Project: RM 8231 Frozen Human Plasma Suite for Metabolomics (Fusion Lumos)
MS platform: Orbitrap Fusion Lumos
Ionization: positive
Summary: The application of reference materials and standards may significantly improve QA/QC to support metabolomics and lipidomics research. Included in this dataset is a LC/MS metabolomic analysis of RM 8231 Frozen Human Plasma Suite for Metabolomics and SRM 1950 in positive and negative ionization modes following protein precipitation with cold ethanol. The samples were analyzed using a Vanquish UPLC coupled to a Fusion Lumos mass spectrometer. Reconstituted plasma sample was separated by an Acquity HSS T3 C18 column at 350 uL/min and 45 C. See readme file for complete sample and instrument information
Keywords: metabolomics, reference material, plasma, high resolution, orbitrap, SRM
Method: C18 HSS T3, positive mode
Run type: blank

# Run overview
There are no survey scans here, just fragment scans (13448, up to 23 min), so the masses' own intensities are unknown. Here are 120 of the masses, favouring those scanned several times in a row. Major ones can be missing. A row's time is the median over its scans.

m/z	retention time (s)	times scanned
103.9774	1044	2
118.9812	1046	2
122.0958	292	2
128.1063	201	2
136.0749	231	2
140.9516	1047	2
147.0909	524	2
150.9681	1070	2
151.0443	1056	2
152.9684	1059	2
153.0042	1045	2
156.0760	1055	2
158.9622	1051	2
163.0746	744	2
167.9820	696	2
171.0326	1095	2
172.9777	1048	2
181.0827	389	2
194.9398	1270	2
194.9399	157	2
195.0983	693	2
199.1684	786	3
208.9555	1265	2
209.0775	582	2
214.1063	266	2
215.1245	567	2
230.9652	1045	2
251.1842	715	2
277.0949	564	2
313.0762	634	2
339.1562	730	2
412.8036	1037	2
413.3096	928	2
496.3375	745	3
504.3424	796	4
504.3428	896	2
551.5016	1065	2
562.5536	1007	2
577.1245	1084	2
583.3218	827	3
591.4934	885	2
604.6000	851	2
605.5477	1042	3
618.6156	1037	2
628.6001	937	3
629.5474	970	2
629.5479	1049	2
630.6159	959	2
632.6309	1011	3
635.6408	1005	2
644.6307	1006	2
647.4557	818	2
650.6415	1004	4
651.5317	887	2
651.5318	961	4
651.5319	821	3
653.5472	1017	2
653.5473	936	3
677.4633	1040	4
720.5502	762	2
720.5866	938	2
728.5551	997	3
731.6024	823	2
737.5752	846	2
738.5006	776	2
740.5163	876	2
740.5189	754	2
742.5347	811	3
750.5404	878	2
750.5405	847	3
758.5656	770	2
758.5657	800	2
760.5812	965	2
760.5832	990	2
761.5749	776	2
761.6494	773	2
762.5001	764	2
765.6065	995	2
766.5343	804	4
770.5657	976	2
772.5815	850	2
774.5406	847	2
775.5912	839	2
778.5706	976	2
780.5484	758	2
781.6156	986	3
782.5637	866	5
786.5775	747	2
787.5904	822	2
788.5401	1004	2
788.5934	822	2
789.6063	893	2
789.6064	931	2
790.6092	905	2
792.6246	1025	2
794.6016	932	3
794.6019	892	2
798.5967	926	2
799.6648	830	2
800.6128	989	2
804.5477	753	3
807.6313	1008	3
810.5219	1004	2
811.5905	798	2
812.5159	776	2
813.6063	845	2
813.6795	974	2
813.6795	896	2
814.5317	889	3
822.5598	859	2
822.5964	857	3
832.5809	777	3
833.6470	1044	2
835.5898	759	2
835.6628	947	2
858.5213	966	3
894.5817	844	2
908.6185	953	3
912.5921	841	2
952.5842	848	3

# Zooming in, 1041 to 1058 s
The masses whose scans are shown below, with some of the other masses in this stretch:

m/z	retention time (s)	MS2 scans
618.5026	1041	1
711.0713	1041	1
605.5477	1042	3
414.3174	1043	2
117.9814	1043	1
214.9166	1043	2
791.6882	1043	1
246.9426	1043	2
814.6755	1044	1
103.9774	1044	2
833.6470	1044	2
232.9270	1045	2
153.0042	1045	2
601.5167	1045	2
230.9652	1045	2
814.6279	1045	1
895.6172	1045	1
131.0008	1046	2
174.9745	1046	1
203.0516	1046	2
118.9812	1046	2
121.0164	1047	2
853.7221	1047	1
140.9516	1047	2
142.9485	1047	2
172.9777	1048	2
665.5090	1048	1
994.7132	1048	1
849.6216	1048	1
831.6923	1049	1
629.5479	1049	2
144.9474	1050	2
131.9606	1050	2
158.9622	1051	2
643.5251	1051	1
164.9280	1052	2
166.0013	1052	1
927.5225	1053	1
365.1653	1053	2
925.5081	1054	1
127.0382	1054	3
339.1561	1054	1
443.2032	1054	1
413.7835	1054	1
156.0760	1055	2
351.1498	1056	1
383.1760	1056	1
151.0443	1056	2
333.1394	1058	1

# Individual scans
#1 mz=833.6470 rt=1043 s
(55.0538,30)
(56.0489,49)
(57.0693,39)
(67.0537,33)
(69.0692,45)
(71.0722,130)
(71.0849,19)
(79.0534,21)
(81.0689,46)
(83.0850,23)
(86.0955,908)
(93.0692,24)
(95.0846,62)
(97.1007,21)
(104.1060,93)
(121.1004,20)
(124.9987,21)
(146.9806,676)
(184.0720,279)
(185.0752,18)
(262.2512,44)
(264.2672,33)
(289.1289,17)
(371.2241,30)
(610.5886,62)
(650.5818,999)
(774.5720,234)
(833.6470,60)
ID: Likely formula C47H91N2O6P ([M+Na]+, ion C47H91N2NaO6P+). (p = 0.94).
Annotated peaks: 56.0489 = C3H6N+ | 69.0692 = C5H9+ | 81.0689 = C6H9+ | 86.0955 = C5H12N+ | 95.0846 = C7H11+ | 104.1060 = C5H14NO+ | 146.9806 = C2H5NaO4P+ | 262.2512 = C18H32N+ | 610.5886 = C42H76NO+ | 774.5720 = C44H82NNaO6P+ (loss of C3H9N) | 833.6470 = precursor

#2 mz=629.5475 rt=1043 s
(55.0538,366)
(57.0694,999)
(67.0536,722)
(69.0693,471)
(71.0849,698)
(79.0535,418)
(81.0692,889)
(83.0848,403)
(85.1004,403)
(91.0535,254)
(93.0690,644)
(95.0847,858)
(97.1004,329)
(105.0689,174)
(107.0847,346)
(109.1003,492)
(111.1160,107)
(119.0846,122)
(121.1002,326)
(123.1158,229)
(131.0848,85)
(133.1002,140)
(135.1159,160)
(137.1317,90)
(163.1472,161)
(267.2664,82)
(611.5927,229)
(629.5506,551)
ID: Formula candidates: C41H73O4+, score 0.84. The first would be C41H72O4 as [M+H]+. Under C41H73O4+: fragment formulas: 267.2664 C18H35O+, 163.1472 C12H19+, 137.1317 C10H17+, 135.1159 C10H15+, 133.1002 C10H13+, 131.0848 C10H11+, 123.1158 C9H15+, 121.1002 C9H13+, 119.0846 C9H11+, 111.1160 C8H15+, 109.1003 C8H13+, 107.0847 C8H11+, 105.0689 C8H9+, 97.1004 C7H13+, 95.0847 C7H11+, 93.0690 C7H9+, 91.0535 C7H7+, 85.1004 C6H13+, 83.0848 C6H11+, 81.0692 C6H9+, 79.0535 C6H7+, 71.0849 C5H11+, 69.0693 C5H9+, 67.0536 C5H7+, 57.0694 C4H9+, 55.0538 C4H7+.

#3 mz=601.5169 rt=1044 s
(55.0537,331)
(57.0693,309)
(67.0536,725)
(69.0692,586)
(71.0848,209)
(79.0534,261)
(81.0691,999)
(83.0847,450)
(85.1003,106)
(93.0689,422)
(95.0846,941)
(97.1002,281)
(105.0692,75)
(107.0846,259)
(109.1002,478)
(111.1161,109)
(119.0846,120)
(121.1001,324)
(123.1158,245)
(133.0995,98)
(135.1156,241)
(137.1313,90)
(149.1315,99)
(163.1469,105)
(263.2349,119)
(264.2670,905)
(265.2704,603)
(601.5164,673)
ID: Likely formula C39H70O5 ([M+H-H2O]+, ion C39H69O4+). (p = 0.89). Class: Glycerolipids.
Annotated peaks: 55.0537 = C4H7+ | 57.0693 = C4H9+ | 67.0536 = C5H7+ | 69.0692 = C5H9+ | 71.0848 = C5H11+ | 79.0534 = C6H7+ | 81.0691 = C6H9+ | 83.0847 = C6H11+ | 85.1003 = C6H13+ | 93.0689 = C7H9+ | 95.0846 = C7H11+ | 97.1002 = C7H13+ | 105.0692 = C8H9+ | 107.0846 = C8H11+ | 109.1002 = C8H13+ | 111.1161 = C8H15+ | 119.0846 = C9H11+ | 121.1001 = C9H13+ | 123.1158 = C9H15+ | 133.0995 = C10H13+ | 135.1156 = C10H15+ | 137.1313 = C10H17+ | 149.1315 = C11H17+ | 163.1469 = C12H19+ | 263.2349 = C18H31O+ | 601.5164 = precursor

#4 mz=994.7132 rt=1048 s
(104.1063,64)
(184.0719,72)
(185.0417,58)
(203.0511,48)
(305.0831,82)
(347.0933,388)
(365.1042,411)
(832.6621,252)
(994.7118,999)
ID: Likely formula C54H101NO13 ([M+Na]+, ion C54H101NNaO13+). (p = 0.92). Class: Sphingolipids.
Annotated peaks: 104.1063 = C5H14NO+ | 184.0719 = C10H11NNaO+ | 203.0511 = C6H12NaO6+ | 832.6621 = C50H90NO8+ | 994.7118 = precursor

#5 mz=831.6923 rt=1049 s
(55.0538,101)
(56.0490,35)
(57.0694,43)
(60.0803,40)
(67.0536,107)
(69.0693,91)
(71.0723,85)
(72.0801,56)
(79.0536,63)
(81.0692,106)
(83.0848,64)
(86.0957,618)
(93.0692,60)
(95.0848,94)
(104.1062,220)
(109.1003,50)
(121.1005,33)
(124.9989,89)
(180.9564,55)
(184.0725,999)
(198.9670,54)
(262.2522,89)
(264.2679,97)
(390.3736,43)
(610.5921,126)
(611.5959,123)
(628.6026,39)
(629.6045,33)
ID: Ion formula C47H96N2O7P+; adduct and structure open. This ion alone may not settle the call. (p = 0.91).
Annotated peaks: 55.0538 = C4H7+ | 57.0694 = C4H9+ | 60.0803 = C3H10N+ | 67.0536 = C5H7+ | 69.0693 = C5H9+ | 72.0801 = C4H10N+ | 79.0536 = C6H7+ | 81.0692 = C6H9+ | 83.0848 = C6H11+ | 86.0957 = C5H12N+ | 93.0692 = C7H9+ | 95.0848 = C7H11+ | 104.1062 = C5H14NO+ | 109.1003 = C8H13+ | 124.9989 = C2H6O4P+ | 184.0725 = C5H15NO4P+

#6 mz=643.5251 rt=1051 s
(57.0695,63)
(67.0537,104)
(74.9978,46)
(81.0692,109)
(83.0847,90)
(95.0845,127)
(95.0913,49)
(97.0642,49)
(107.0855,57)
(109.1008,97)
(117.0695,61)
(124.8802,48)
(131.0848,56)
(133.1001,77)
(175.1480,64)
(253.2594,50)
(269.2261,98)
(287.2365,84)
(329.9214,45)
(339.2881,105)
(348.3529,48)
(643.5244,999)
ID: Tentative composition C39H72NaO5+.
Annotated peaks: 57.0695 = C4H9+ | 67.0537 = C5H7+ | 81.0692 = C6H9+ | 83.0847 = C6H11+ | 95.0845 = C7H11+ | 97.0642 = C6H9O+ | 107.0855 = C8H11+ | 109.1008 = C8H13+ | 117.0695 = C9H9+ | 131.0848 = C10H11+ | 133.1001 = C10H13+ | 339.2881 = C21H39O3+ | 643.5244 = precursor

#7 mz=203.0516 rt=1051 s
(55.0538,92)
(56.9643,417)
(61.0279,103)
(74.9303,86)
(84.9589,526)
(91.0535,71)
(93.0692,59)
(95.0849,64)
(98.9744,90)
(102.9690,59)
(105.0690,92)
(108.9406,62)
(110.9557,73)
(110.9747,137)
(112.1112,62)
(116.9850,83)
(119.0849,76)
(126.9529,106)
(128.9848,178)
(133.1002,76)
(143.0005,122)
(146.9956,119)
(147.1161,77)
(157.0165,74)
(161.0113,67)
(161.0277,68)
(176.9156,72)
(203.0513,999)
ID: Tentative composition C6H12NaO6+. Possibly formed in the source. Some main peaks are unassigned, so the spectrum may be mixed.

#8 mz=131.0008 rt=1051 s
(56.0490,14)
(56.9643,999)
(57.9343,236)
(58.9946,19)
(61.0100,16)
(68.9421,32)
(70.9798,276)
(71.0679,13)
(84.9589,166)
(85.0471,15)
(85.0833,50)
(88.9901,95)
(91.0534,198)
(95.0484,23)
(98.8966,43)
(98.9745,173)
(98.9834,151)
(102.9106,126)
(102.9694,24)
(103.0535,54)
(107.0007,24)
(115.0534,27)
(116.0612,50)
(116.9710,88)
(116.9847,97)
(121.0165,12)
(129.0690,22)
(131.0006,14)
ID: Reads as inorganic or metal-containing ion. (p = 0.80)

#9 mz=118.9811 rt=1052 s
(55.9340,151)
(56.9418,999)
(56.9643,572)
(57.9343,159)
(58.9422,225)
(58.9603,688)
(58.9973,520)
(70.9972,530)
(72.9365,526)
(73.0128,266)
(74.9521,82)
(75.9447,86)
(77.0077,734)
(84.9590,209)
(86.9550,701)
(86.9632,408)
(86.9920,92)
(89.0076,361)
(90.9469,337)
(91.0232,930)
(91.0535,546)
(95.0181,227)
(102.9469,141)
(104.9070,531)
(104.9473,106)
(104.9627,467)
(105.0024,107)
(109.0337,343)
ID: Reads as inorganic or metal-containing ion. This scan alone may not settle the call. (p = 0.78)

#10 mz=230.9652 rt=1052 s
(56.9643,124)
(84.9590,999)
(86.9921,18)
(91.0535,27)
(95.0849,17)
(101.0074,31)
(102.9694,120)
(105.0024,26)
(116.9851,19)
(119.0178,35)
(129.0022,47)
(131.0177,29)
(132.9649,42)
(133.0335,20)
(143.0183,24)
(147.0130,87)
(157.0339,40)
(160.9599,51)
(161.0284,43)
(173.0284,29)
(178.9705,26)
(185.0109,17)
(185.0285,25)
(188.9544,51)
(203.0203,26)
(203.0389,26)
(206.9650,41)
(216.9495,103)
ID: Reads as inorganic or metal-containing ion. (p = 0.80)

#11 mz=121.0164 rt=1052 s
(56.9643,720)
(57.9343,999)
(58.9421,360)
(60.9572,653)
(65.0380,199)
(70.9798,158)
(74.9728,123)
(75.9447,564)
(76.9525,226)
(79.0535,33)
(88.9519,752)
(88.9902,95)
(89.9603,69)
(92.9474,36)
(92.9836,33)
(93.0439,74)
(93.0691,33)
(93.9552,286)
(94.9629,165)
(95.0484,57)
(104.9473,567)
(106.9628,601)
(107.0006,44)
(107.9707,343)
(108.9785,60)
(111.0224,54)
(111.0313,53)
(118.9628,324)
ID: Reads as inorganic or metal-containing ion. (p = 0.80)

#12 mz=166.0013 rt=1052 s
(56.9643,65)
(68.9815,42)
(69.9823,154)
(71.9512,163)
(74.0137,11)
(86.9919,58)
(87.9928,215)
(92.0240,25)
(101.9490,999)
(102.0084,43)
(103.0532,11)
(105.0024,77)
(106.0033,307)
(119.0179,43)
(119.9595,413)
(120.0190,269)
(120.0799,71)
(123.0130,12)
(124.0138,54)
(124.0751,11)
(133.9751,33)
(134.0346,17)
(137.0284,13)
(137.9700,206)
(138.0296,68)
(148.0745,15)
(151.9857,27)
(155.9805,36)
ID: Neutral losses: C2H4 to 137.9700, C2H6O to 119.9595.

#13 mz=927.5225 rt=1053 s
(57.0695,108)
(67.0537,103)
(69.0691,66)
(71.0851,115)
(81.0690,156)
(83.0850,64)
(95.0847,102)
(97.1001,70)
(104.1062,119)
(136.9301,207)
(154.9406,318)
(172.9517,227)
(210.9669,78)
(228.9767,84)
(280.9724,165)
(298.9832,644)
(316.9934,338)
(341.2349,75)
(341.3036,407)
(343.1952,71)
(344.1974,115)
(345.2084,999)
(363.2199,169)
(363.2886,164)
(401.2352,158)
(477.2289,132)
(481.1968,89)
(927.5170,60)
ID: Small ions: 104.1062 C5H14NO+, 97.1001 C7H13+, 95.0847 C7H11+, 83.0850 C6H11+, 81.0690 C6H9+, 71.0851 C5H11+, 69.0691 C5H9+, 67.0537 C5H7+, 57.0695 C4H9+.

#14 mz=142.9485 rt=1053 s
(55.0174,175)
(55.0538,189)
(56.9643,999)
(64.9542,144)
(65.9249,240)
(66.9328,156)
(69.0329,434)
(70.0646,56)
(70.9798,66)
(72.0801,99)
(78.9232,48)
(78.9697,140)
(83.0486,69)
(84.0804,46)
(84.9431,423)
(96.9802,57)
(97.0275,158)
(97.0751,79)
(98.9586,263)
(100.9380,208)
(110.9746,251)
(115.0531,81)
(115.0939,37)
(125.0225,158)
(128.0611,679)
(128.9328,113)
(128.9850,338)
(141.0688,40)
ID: Neutral losses: C2H2O to 100.9380, CO2 to 98.9586.

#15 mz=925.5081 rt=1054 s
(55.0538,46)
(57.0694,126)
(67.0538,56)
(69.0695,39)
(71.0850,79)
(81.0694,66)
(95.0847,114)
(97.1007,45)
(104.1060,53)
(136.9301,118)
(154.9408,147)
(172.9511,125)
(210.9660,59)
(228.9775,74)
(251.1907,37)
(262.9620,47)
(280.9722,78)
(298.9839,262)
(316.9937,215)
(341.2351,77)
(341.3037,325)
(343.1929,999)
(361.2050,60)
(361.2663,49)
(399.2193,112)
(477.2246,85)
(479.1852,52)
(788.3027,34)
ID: Small ions: 104.1060 C5H14NO+, 95.0847 C7H11+, 81.0694 C6H9+, 71.0850 C5H11+, 67.0538 C5H7+, 57.0694 C4H9+.

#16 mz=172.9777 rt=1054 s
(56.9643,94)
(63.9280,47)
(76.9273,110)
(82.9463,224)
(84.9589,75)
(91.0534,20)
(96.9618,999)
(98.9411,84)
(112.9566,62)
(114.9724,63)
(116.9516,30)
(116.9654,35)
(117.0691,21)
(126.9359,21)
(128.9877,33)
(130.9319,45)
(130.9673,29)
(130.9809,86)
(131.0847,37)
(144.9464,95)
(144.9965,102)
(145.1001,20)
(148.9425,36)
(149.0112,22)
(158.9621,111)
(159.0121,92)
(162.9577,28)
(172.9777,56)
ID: Reads as inorganic or metal-containing ion. (p = 0.80)

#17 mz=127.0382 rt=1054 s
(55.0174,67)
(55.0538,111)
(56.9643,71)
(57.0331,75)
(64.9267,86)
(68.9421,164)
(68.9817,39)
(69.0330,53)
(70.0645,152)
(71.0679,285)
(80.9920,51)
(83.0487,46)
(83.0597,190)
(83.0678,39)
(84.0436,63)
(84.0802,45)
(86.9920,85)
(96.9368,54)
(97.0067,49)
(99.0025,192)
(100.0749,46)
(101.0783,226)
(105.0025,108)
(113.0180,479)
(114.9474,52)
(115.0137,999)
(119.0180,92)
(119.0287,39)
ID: Small ions: 69.0330 C4H5O+, 57.0331 C3H5O+, 55.0538 C4H7+, 55.0174 C3H3O+.

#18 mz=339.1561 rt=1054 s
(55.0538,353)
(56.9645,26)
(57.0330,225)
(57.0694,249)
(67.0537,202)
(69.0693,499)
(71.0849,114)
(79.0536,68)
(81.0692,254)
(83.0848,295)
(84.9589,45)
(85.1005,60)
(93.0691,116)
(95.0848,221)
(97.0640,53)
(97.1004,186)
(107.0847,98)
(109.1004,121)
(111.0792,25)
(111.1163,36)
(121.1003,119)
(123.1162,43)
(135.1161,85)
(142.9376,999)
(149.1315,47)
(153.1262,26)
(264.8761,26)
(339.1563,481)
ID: Small ions: 135.1161 C10H15+, 121.1003 C9H13+, 109.1004 C8H13+, 107.0847 C8H11+, 97.1004 C7H13+, 97.0640 C6H9O+, 95.0848 C7H11+, 93.0691 C7H9+, 85.1005 C6H13+, 83.0848 C6H11+, 81.0692 C6H9+, 79.0536 C6H7+, 71.0849 C5H11+, 69.0693 C5H9+, 67.0537 C5H7+, 57.0694 C4H9+, 57.0330 C3H5O+, 55.0538 C4H7+.

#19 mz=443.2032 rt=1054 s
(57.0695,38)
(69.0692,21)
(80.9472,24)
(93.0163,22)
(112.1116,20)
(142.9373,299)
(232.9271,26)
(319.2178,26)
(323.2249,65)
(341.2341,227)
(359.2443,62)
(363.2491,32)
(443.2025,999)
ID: Small ions: 112.1116 C7H14N+, 69.0692 C5H9+, 57.0695 C4H9+.

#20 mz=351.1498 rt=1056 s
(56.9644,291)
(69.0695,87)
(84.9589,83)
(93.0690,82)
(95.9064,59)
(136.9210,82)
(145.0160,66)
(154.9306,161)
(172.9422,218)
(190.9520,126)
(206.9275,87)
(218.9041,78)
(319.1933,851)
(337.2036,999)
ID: Small ions: 93.0690 C7H9+, 69.0695 C5H9+.

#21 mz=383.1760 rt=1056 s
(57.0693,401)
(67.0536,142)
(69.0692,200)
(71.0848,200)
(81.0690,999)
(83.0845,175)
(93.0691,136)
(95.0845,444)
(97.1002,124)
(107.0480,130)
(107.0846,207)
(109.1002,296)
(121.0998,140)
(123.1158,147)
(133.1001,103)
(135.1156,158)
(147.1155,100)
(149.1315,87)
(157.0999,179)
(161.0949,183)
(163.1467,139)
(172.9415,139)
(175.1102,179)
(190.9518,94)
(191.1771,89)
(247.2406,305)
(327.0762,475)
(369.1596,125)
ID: Small ions: 163.1467 C12H19+, 157.0999 C12H13+, 149.1315 C11H17+, 147.1155 C11H15+, 135.1156 C10H15+, 133.1001 C10H13+, 123.1158 C9H15+, 121.0998 C9H13+, 109.1002 C8H13+, 107.0846 C8H11+, 97.1002 C7H13+, 95.0845 C7H11+, 93.0691 C7H9+, 83.0845 C6H11+, 81.0690 C6H9+, 71.0848 C5H11+, 69.0692 C5H9+, 67.0536 C5H7+, 57.0693 C4H9+.

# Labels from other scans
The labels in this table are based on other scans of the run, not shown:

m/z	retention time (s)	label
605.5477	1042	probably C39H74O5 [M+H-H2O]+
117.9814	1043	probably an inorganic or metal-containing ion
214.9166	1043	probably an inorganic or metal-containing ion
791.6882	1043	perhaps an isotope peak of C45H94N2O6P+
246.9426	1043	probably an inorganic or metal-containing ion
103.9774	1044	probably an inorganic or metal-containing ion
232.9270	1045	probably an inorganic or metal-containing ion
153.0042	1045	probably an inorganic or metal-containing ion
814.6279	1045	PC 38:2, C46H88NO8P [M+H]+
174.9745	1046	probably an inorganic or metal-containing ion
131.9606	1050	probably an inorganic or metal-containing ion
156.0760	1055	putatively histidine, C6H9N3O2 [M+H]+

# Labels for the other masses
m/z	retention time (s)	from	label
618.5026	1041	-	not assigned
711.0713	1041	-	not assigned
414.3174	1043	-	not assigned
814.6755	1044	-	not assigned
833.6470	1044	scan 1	probably C47H91N2O6P [M+Na]+
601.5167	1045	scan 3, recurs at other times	probably C39H70O5 [M+H-H2O]+ (perhaps background, or a peak's tail)
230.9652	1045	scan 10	probably an inorganic or metal-containing ion
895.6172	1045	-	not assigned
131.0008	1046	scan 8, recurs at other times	probably an inorganic or metal-containing ion (perhaps background, or a peak's tail)
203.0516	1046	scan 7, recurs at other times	tentatively C6H12NaO6+ (the spectrum may be mixed) (perhaps background, or a peak's tail)
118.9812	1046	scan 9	probably an inorganic or metal-containing ion
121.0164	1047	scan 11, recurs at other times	probably an inorganic or metal-containing ion (perhaps background, or a peak's tail)
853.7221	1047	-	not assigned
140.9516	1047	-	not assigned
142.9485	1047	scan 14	not assigned
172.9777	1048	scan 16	probably an inorganic or metal-containing ion
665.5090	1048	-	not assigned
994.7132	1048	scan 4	probably C54H101NO13 [M+Na]+
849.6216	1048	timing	probably [M+K]+ of the molecule that gives 833.6470 (C47H91N2O6P)
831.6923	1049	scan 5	probably C47H96N2O7P+
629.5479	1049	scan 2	not assigned
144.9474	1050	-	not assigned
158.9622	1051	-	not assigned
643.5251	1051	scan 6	tentatively C39H72NaO5+
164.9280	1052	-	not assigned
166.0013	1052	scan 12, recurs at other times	not assigned (perhaps background, or a peak's tail)
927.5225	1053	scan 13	not assigned
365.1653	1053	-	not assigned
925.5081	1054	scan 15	not assigned
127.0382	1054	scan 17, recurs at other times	not assigned (perhaps background, or a peak's tail)
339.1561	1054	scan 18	not assigned
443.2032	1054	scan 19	not assigned
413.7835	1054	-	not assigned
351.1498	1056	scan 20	not assigned
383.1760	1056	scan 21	not assigned
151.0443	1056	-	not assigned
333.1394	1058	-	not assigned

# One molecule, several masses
- At 1044 s, 2 masses probably come from one molecule, C47H91N2O6P: 833.6470 [M+Na]+ and 849.6216 [M+K]+.